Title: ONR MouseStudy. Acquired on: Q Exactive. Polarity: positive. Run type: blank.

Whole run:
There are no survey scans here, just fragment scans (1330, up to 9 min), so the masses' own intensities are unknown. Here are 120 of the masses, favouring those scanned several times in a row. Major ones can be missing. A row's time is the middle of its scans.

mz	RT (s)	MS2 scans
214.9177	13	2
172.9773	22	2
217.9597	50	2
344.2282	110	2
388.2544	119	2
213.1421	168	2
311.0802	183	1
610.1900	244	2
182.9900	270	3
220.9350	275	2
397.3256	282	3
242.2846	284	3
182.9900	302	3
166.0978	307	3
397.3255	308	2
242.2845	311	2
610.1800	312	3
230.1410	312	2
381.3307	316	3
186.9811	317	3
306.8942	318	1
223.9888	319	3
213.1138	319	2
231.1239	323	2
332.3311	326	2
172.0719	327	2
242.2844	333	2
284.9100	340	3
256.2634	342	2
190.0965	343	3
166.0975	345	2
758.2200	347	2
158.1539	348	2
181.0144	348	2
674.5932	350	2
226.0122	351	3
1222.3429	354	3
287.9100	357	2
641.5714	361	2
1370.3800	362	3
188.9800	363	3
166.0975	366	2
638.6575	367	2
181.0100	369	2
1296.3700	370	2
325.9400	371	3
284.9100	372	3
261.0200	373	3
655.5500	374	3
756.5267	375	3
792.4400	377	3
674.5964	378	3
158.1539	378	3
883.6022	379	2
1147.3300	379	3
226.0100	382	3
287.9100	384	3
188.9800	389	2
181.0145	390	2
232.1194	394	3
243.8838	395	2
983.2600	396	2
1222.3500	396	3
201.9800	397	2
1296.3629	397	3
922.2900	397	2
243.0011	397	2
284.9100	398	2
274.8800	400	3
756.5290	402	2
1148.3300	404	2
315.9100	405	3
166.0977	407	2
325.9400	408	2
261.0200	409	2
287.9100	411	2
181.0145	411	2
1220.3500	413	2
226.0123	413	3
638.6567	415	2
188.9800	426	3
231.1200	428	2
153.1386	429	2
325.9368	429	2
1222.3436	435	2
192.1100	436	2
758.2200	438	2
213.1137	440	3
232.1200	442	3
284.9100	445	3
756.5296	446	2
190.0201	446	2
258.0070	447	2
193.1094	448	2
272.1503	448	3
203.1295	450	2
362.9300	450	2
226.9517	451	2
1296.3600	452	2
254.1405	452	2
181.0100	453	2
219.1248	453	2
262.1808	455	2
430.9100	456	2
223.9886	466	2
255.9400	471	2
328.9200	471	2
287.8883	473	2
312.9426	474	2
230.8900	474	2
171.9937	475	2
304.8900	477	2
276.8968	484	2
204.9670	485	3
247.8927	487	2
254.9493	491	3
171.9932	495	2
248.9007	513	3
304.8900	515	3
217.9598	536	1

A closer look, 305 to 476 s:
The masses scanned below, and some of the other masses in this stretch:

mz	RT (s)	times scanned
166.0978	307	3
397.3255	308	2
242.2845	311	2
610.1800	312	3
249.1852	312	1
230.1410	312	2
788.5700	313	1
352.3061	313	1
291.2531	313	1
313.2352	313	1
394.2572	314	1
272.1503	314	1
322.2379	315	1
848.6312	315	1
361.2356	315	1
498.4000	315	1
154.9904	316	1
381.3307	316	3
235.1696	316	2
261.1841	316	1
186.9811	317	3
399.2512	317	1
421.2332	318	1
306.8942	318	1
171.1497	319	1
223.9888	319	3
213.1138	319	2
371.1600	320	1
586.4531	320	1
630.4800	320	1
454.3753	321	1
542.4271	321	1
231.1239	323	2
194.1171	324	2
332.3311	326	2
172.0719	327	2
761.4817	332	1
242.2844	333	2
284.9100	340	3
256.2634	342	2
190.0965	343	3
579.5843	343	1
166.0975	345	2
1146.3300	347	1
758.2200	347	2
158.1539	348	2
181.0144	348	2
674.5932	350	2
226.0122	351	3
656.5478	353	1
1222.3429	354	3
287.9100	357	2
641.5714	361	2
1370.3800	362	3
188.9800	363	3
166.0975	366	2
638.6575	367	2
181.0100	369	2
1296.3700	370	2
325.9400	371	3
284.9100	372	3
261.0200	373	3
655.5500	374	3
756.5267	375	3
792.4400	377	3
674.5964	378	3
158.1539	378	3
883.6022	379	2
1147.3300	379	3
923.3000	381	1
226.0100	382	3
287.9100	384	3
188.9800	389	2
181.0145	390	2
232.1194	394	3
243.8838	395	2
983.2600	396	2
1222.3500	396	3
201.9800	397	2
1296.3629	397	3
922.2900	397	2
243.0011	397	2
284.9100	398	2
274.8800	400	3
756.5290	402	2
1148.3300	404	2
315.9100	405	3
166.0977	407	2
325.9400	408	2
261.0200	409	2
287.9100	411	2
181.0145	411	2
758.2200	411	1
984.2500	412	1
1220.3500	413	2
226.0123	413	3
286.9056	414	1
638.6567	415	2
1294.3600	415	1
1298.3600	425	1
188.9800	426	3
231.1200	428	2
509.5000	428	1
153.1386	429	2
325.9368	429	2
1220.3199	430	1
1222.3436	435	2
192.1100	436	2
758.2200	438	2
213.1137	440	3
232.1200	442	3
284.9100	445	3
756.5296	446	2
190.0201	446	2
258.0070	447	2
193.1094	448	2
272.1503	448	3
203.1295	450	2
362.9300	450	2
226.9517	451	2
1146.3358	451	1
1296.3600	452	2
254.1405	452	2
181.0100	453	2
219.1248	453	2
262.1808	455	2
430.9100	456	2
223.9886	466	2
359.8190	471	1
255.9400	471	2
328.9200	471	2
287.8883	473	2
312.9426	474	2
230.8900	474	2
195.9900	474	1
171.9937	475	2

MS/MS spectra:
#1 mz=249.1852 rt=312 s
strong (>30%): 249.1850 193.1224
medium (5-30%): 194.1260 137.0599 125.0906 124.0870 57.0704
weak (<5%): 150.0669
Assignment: Neutral losses: C4H8 to 193.1224. Assigned ions: 193.1224 C12H17O2+, 137.0599 C8H9O2+, 57.0704 C4H9+. [M+H]+ of C16H24O2, probably 3',5'-Bis(tert-butyl)-4'-hydroxyacetophenone, CC(=O)c1cc(C(C)(C)C)c(O)c(C(C)(C)C)c1.
Ranked candidates for C16H24O2 [M+H]+: 3',5'-Bis(tert-butyl)-4'-hydroxyacetophenone, CC(=O)c1cc(C(C)(C)C)c(O)c(C(C)(C)C)c1 (71%); methyl 3,5-ditert-butylbenzoate, COC(=O)c1cc(C(C)(C)C)cc(C(C)(C)C)c1 (6%); 3,5-ditert-butyl-2-methoxybenzaldehyde, COc1c(C=O)cc(C(C)(C)C)cc1C(C)(C)C (4%); other (19%)

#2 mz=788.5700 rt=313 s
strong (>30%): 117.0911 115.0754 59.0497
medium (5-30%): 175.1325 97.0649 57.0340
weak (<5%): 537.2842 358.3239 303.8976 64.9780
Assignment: Fragments: 117.0911 C6H13O2+, 115.0754 C6H11O2+, 59.0497 C3H7O+, 57.0340 C3H5O+. Ion formula probably C39H82NO14+.

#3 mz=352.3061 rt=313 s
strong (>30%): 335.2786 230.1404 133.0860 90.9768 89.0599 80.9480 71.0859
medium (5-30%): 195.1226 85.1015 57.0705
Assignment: Neutral losses: NH3 to 335.2786. Assigned product ions: 335.2786 C18H39O5+, 195.1226 C8H19O5+, 71.0859 C5H11+. [M+NH4]+ of C18H38O5; a weak lead is 2-[2-[2-(2-decoxyethoxy)ethoxy]ethoxy]ethanol, CCCCCCCCCCOCCOCCOCCOCCO or something close to it. Class: Organooxygen compounds.

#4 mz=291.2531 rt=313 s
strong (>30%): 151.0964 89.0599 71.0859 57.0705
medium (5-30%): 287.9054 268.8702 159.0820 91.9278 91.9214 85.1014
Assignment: Fragments: 151.0964 C6H15O4+, 71.0859 C5H11+, 57.0705 C4H9+. Likely 2-[2-(2-decoxyethoxy)ethoxy]ethanol, CCCCCCCCCCOCCOCCOCCO or a close isomer (C16H34O4, [M+H]+). Class: Organooxygen compounds.

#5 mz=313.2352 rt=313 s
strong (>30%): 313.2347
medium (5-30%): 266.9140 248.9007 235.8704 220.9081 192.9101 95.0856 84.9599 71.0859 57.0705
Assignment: Elutes with scan 4, and together they fit one molecule, C16H34O4, as [M+H]+ there and [M+Na]+ here. So this ion is probably C16H34NaO4+.

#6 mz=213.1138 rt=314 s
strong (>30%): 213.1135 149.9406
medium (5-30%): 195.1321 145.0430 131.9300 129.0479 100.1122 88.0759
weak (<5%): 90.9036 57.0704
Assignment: Ion formula probably C12H13N4+. This ion alone may not settle the call.

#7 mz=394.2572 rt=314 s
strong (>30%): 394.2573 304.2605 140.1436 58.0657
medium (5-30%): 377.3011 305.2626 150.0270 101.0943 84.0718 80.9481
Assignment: Fragments: 304.2605 C18H35NNaO+, 140.1436 C9H18N+. Ion formula probably C20H37NNaO5+.

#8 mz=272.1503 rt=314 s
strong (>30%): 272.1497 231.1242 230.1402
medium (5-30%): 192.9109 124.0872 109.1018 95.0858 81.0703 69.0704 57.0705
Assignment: Neutral losses: C2H2O to 230.1402. Ion formula probably C14H18N5O+. This ion alone may not settle the call.

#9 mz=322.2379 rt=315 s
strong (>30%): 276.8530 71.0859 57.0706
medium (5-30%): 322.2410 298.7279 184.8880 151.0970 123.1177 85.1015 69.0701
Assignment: Fragments: 71.0859 C5H11+, 69.0701 C5H9+, 57.0706 C4H9+. Ion formula probably C19H32NO3+.

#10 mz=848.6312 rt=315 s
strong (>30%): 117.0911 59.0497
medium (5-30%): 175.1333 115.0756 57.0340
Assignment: Fragment formulas: 117.0911 C6H13O2+, 59.0497 C3H7O+. [M+NH4]+ of C42H86O15, probably CC(O)COC(C)COC(C)COC(C)COC(C)COC(C)COC(C)COC(C)COC(C)COC(C)COC(C)COC(C)COC(C)COC(C)CO. Class: Organooxygen compounds.
Ranked candidates for C42H86O15 [M+NH4]+: CC(O)COC(C)COC(C)COC(C)COC(C)COC(C)COC(C)COC(C)COC(C)COC(C)COC(C)COC(C)COC(C)COC(C)CO (77%); other (23%)

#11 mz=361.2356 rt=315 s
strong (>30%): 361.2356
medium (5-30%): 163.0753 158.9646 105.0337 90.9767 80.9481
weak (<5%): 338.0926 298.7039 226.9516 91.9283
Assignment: Ion formula probably C20H34NaO4+. A better scan would help confirm this.

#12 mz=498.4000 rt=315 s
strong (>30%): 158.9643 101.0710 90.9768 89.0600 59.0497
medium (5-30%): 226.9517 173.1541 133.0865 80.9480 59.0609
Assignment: Ion formula probably C25H56NO8+. A better scan would help confirm this. Much of the strong signal is not assigned to this ion.

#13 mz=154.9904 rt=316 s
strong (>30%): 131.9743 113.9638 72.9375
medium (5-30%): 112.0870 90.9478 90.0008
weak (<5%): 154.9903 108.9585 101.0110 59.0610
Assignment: Likely inorganic or metal-containing ion.

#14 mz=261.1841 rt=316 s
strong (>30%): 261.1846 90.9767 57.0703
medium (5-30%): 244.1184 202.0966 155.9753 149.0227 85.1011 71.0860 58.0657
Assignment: No confident match or formula.

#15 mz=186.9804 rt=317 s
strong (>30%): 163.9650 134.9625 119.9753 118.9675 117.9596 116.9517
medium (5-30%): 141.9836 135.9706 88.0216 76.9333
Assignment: Likely inorganic or metal-containing ion.

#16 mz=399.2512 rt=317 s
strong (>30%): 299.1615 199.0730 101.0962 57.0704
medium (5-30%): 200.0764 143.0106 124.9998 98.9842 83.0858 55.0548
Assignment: Fragment formulas: 199.0730 C6H16O5P+, 57.0704 C4H9+. [M+H]+ of C18H39O7P: Tri(butoxyethyl)phosphate, CCCCOCCOP(=O)(OCCOCCCC)OCCOCCCC. Class: Organic phosphoric acids and derivatives.
Ranked candidates for C18H39O7P [M+H]+: Tri(butoxyethyl)phosphate, CCCCOCCOP(=O)(OCCOCCCC)OCCOCCCC (97%); other (3%)

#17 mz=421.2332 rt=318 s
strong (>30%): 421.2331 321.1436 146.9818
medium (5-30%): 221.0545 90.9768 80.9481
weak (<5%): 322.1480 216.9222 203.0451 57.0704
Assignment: Comes out with scan 16, and together they fit one molecule, C18H39O7P, as [M+H]+ there and [M+Na]+ here. Likely Tri(butoxyethyl)phosphate, CCCCOCCOP(=O)(OCCOCCCC)OCCOCCCC or a close isomer (C18H39O7P, [M+Na]+). A better scan would help confirm this.
Ranked candidates for C18H39O7P [M+Na]+: Tri(butoxyethyl)phosphate, CCCCOCCOP(=O)(OCCOCCCC)OCCOCCCC (40%); tris[2-(2-methylpropoxy)ethyl] phosphate, CC(C)COCCOP(=O)(OCCOCC(C)C)OCCOCC(C)C (5%); other (55%)

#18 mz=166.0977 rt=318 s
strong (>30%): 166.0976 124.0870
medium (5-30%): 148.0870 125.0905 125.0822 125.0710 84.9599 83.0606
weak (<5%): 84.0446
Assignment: Neutral losses: C2H2O to 124.0870. Fragments: 148.0870 C8H10N3+, 125.0710 C6H9N2O+, 124.0870 C6H10N3+, 84.0446 C4H6NO+, 83.0606 C4H7N2+. Likely formula C8H11N3O ([M+H]+, ion C8H12N3O+).
Ranked candidates for C8H11N3O [M+H]+: N-(2,5-dimethylpyrimidin-4-yl)acetamide, CC(=O)Nc1nc(C)ncc1C (in silico) (9%); CC(=O)Nc1cnc(C)nc1C (in silico) (4%); CC(=O)Nc1nc(C)cnc1C (in silico) (4%); other (83%)

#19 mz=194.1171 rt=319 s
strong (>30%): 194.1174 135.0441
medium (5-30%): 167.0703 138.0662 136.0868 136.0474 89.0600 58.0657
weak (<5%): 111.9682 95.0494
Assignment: Neutral losses: C3H9N to 135.0441. Peaks explained: 135.0441 C8H7O2+, 95.0494 C6H7O+, 58.0657 C3H8N+. Likely formula C11H15NO2 ([M+H]+, ion C11H16NO2+).

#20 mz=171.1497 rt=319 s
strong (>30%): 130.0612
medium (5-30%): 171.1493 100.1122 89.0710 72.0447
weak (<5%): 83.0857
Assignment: Assigned product ions: 100.1122 C6H14N+, 89.0710 C3H9N2O+. Likely formula C9H18N2O ([M+H]+, ion C9H19N2O+). Much of the strong signal is not assigned to this ion.

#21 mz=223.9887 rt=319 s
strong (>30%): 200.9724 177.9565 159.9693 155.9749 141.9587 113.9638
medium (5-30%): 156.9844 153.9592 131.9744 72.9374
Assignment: Likely inorganic or metal-containing ion.

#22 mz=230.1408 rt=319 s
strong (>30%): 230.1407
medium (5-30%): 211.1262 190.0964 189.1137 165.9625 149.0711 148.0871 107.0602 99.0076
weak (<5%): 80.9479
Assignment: Ion formula probably C12H16N5+. A better scan would help confirm this.

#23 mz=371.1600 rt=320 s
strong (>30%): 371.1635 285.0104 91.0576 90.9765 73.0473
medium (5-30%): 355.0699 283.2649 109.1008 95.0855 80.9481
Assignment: Likely metal adduct ion.

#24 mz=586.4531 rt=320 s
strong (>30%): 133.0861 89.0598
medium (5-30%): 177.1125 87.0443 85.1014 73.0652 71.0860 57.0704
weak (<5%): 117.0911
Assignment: Peaks explained: 133.0861 C6H13O3+, 89.0598 C4H9O2+. [M+NH4]+ of C29H60O10; a weak lead is CCCCCCCCCCCOCCOCCOCCOCCOCCOCCOCCOCCOCCO or something close to it. Class: Organooxygen compounds.

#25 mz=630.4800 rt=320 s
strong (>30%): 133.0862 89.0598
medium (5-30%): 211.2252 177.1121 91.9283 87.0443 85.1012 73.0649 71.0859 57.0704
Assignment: [M+NH4]+ of C31H64O11; a weak lead is CCCCCCCCCCCOCCOCCOCCOCCOCCOCCOCCOCCOCCOCCO or something close to it. Class: Organooxygen compounds.

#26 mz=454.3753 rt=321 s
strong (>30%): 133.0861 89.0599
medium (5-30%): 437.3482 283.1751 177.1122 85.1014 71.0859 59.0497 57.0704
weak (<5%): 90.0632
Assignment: Neutral losses: NH3 to 437.3482. Fragments: 283.1751 C12H27O7+, 133.0861 C6H13O3+, 89.0599 C4H9O2+, 85.1014 C6H13+, 71.0859 C5H11+, 57.0704 C4H9+. [M+NH4]+ of C23H48O7; a weak lead is CCCCCCCCCCCOCCOCCOCCOCCOCCOCCO or something close to it. Class: Organooxygen compounds.

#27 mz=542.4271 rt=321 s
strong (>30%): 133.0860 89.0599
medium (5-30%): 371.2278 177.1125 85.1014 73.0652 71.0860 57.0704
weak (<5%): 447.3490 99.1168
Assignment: Fragments: 133.0860 C6H13O3+, 89.0599 C4H9O2+. [M+NH4]+ of C27H56O9; a weak lead is CCCCCCCCCCCOCCOCCOCCOCCOCCOCCOCCOCCO or something close to it. Class: Organooxygen compounds.

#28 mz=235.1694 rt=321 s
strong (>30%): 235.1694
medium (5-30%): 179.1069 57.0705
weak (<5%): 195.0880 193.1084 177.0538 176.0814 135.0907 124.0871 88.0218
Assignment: Neutral losses: C4H8 to 179.1069. Tentatively 3,5-Ditert-butyl-4-hydroxybenzaldehyde, CC(C)(C)c1cc(C=O)cc(C(C)(C)C)c1O (C15H22O2, [M+H]+). A better scan would help confirm this.
Ranked candidates for C15H22O2 [M+H]+: 3,5-Ditert-butyl-4-hydroxybenzaldehyde, CC(C)(C)c1cc(C=O)cc(C(C)(C)C)c1O (65%); 3,5-Di-tert-butylsalicylaldehyde, CC(C)(C)c1cc(C=O)c(O)c(C(C)(C)C)c1 (17%); 3,5-Di-tert-butylbenzoic acid, CC(C)(C)c1cc(C(=O)O)cc(C(C)(C)C)c1 (3%); other (15%)

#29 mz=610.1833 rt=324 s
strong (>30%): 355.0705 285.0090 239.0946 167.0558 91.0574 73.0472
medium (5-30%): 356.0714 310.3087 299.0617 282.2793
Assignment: Likely siloxane background ion.

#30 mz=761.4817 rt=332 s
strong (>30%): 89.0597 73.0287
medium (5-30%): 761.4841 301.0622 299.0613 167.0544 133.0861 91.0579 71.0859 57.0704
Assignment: Likely formula C42H66N4O7 ([M+Na]+, ion C42H66N4NaO7+). This ion alone may not settle the call.

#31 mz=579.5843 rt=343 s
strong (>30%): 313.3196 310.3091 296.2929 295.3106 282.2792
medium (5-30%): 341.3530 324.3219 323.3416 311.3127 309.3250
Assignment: Fragment formulas: 310.3091 C20H40NO+, 295.3106 C19H39N2+. Likely N-[2-(heptadecanoylamino)ethyl]octadecanamide, CCCCCCCCCCCCCCCCCC(=O)NCCNC(=O)CCCCCCCCCCCCCCCC or a close isomer (C37H74N2O2, [M+H]+). Class: Fatty Acyls.

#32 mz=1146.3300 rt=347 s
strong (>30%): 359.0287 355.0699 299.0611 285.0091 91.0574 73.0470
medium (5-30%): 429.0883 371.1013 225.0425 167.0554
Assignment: Likely siloxane background ion.

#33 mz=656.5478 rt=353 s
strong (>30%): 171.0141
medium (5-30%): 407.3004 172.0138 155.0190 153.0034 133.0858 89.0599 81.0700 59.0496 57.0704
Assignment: Unassigned.

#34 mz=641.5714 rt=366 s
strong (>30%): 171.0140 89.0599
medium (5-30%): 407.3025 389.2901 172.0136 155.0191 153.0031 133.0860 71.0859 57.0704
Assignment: Unknown.

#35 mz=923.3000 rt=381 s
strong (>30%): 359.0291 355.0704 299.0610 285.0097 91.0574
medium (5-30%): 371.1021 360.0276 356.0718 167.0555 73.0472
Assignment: Likely siloxane background ion.

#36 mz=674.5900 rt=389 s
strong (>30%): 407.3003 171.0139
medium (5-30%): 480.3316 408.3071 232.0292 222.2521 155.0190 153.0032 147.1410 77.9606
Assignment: Tentative formulas, best first: C43H80NO2S+, score 0.35.

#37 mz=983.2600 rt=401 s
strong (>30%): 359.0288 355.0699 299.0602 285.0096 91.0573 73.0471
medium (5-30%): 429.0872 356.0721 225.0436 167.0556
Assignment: Likely siloxane background ion.

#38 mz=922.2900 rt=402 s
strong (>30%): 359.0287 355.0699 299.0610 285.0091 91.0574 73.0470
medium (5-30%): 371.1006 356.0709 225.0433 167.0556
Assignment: Likely siloxane background ion.

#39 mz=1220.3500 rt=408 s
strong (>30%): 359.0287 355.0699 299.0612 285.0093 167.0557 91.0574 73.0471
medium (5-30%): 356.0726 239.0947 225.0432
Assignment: Likely siloxane background ion.

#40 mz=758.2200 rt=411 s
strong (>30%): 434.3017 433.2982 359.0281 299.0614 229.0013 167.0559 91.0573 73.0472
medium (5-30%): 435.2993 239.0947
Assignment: Likely siloxane background ion. A better scan would help confirm this.

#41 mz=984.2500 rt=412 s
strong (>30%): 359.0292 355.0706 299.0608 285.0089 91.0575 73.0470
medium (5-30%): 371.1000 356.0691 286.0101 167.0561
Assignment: Likely siloxane background ion.

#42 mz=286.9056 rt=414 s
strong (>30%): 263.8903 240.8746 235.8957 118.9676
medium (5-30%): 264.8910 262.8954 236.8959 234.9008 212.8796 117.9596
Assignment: Likely inorganic or metal-containing ion.

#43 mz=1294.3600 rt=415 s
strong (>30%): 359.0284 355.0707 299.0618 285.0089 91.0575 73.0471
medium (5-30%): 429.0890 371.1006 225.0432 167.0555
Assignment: Likely siloxane background ion.

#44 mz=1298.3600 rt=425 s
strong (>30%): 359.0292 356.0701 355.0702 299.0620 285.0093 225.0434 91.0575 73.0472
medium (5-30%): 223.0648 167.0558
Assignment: Likely siloxane background ion.

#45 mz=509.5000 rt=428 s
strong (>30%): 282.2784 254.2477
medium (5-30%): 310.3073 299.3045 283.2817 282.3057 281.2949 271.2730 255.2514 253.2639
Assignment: Assigned ions: 282.2784 C18H36NO+, 281.2949 C18H37N2+, 271.2730 C16H35N2O+, 254.2477 C16H32NO+. Likely N-[2-(tetradecanoylamino)ethyl]hexadecanamide, CCCCCCCCCCCCCCCC(=O)NCCNC(=O)CCCCCCCCCCCCC or a close isomer (C32H64N2O2, [M+H]+).

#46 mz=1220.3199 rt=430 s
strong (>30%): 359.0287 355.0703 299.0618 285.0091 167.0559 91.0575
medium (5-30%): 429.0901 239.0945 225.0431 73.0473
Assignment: Likely siloxane background ion.

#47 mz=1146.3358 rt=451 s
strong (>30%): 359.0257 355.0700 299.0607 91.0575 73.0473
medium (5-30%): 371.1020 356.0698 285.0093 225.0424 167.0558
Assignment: Likely siloxane background ion.

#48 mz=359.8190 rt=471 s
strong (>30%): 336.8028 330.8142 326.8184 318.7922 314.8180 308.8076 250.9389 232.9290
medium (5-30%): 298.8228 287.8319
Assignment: Likely inorganic or metal-containing ion.

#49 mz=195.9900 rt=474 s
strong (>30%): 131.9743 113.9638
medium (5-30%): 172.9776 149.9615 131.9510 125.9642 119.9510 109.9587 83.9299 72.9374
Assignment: Likely inorganic or metal-containing ion.

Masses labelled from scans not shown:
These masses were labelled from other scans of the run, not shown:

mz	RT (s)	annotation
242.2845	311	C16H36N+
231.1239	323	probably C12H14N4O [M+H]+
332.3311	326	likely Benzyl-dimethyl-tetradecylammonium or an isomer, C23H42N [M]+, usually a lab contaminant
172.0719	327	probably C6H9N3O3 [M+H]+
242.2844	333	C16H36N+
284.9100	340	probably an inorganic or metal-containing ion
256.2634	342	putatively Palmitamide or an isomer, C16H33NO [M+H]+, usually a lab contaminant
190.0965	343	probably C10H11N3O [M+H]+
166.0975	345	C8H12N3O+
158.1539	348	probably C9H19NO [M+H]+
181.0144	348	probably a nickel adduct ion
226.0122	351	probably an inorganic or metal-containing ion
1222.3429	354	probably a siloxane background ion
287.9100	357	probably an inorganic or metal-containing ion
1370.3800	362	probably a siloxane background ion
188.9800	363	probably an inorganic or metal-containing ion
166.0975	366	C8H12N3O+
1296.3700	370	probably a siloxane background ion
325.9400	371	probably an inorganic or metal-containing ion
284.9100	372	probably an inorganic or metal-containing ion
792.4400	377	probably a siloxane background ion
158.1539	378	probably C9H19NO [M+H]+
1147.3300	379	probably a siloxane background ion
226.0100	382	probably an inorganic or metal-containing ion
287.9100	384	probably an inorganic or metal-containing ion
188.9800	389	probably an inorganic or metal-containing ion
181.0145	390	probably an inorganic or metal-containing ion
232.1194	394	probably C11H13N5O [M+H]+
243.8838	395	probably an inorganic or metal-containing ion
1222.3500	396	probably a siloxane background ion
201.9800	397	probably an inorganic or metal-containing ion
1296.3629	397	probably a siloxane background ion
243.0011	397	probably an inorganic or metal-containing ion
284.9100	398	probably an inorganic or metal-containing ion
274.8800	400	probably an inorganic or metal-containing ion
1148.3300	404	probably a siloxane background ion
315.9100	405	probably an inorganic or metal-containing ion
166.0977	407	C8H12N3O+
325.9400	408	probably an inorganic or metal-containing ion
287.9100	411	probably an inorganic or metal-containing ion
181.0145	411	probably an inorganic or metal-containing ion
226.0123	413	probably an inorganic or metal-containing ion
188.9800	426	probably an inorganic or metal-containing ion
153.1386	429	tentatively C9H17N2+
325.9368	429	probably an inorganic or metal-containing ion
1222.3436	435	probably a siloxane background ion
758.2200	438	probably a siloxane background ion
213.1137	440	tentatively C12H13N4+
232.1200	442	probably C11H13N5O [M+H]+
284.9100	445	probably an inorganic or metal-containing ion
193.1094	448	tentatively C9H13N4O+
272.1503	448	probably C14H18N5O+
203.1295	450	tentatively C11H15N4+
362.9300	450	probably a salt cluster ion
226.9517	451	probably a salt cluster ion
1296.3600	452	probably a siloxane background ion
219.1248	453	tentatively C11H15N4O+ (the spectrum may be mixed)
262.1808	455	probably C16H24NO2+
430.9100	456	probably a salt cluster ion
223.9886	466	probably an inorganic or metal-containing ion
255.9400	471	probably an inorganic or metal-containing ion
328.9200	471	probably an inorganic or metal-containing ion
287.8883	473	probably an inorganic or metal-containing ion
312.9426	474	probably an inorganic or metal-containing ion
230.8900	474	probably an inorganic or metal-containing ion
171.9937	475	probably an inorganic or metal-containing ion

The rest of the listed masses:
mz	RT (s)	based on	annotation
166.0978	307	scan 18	probably C8H11N3O [M+H]+
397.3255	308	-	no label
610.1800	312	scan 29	probably a siloxane background ion
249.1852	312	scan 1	likely 3',5'-Bis(tert-butyl)-4'-hydroxyacetophenone, C16H24O2 [M+H]+, usually a lab contaminant
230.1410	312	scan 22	tentatively C12H16N5+
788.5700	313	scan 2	tentatively C39H82NO14+
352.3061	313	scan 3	tentatively 2-[2-[2-(2-decoxyethoxy)ethoxy]ethoxy]ethanol or an isomer, C18H38O5 [M+NH4]+, usually a lab contaminant
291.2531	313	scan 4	likely 2-[2-(2-decoxyethoxy)ethoxy]ethanol or an isomer, C16H34O4 [M+H]+, usually a lab contaminant
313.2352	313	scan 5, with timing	probably [M+Na]+ of the molecule that gives 291.2531 (likely 2-[2-(2-decoxyethoxy)ethoxy]ethanol or an isomer), usually a lab contaminant
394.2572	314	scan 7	tentatively C20H37NNaO5+
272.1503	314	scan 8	tentatively C14H18N5O+
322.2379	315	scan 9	tentatively C19H32NO3+
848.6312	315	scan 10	likely CC(O)COC(C)COC(C)COC(C)COC(C)COC(C)COC(C)COC(C)COC(C)COC(C)COC(C)COC(C)COC(C)COC(C)CO, C42H86O15 [M+NH4]+, usually a lab contaminant
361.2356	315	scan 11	tentatively C20H34NaO4+
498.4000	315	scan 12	tentatively C25H56NO8+ (the spectrum may be mixed), in a PEG-type series, so probably a contaminant
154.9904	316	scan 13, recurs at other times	probably an inorganic or metal-containing ion (perhaps background, or a peak's tail)
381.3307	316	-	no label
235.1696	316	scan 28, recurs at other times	tentatively 3,5-Ditert-butyl-4-hydroxybenzaldehyde, C15H22O2 [M+H]+, usually a lab contaminant (perhaps background, or a peak's tail)
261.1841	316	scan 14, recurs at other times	no label (perhaps background, or a peak's tail)
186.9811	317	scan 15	probably an inorganic or metal-containing ion
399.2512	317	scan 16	Tri(butoxyethyl)phosphate, C18H39O7P [M+H]+, usually a lab contaminant
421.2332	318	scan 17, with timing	probably [M+Na]+ of the molecule that gives 399.2512 (Tri(butoxyethyl)phosphate), usually a lab contaminant
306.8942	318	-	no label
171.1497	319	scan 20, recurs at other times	probably C9H18N2O [M+H]+ (the spectrum may be mixed) (perhaps background, or a peak's tail)
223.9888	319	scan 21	probably an inorganic or metal-containing ion
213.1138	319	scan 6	tentatively C12H13N4+
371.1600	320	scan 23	probably a metal adduct ion
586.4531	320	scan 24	tentatively CCCCCCCCCCCOCCOCCOCCOCCOCCOCCOCCOCCOCCO or an isomer, C29H60O10 [M+NH4]+, usually a lab contaminant
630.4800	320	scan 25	tentatively CCCCCCCCCCCOCCOCCOCCOCCOCCOCCOCCOCCOCCOCCO or an isomer, C31H64O11 [M+NH4]+, usually a lab contaminant
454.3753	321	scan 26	tentatively CCCCCCCCCCCOCCOCCOCCOCCOCCOCCO or an isomer, C23H48O7 [M+NH4]+, usually a lab contaminant
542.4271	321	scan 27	tentatively CCCCCCCCCCCOCCOCCOCCOCCOCCOCCOCCOCCO or an isomer, C27H56O9 [M+NH4]+, usually a lab contaminant
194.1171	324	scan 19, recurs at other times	probably C11H15NO2 [M+H]+ (perhaps background, or a peak's tail)
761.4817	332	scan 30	probably C42H66N4O7 [M+Na]+
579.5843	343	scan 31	likely N-[2-(heptadecanoylamino)ethyl]octadecanamide or an isomer, C37H74N2O2 [M+H]+, usually a lab contaminant
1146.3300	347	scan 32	probably a siloxane background ion
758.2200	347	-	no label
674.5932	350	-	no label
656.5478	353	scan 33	no label
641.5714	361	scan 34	no label
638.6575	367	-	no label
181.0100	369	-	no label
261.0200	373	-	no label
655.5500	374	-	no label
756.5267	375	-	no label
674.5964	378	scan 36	no label
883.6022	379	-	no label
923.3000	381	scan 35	probably a siloxane background ion
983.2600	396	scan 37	probably a siloxane background ion
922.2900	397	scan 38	probably a siloxane background ion
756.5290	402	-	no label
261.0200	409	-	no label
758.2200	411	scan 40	probably a siloxane background ion
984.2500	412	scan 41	probably a siloxane background ion
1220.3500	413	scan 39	probably a siloxane background ion
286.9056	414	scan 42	probably an inorganic or metal-containing ion
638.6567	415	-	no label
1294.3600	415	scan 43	probably a siloxane background ion
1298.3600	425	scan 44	probably a siloxane background ion
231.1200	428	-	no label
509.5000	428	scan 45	likely N-[2-(tetradecanoylamino)ethyl]hexadecanamide or an isomer, C32H64N2O2 [M+H]+, usually a lab contaminant
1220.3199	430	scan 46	probably a siloxane background ion
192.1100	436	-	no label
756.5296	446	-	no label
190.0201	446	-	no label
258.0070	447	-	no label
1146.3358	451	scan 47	probably a siloxane background ion
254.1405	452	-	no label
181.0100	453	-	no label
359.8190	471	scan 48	probably an inorganic or metal-containing ion
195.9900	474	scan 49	probably an inorganic or metal-containing ion

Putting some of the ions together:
- At 313 s, 2 masses probably come from one molecule, likely 2-[2-(2-decoxyethoxy)ethoxy]ethanol or an isomer (C16H34O4), usually a lab contaminant: 291.2531 [M+H]+ and 313.2352 [M+Na]+.
- At 317 s, 2 masses probably come from one molecule, Tri(butoxyethyl)phosphate (C18H39O7P), usually a lab contaminant: 399.2512 [M+H]+ and 421.2332 [M+Na]+.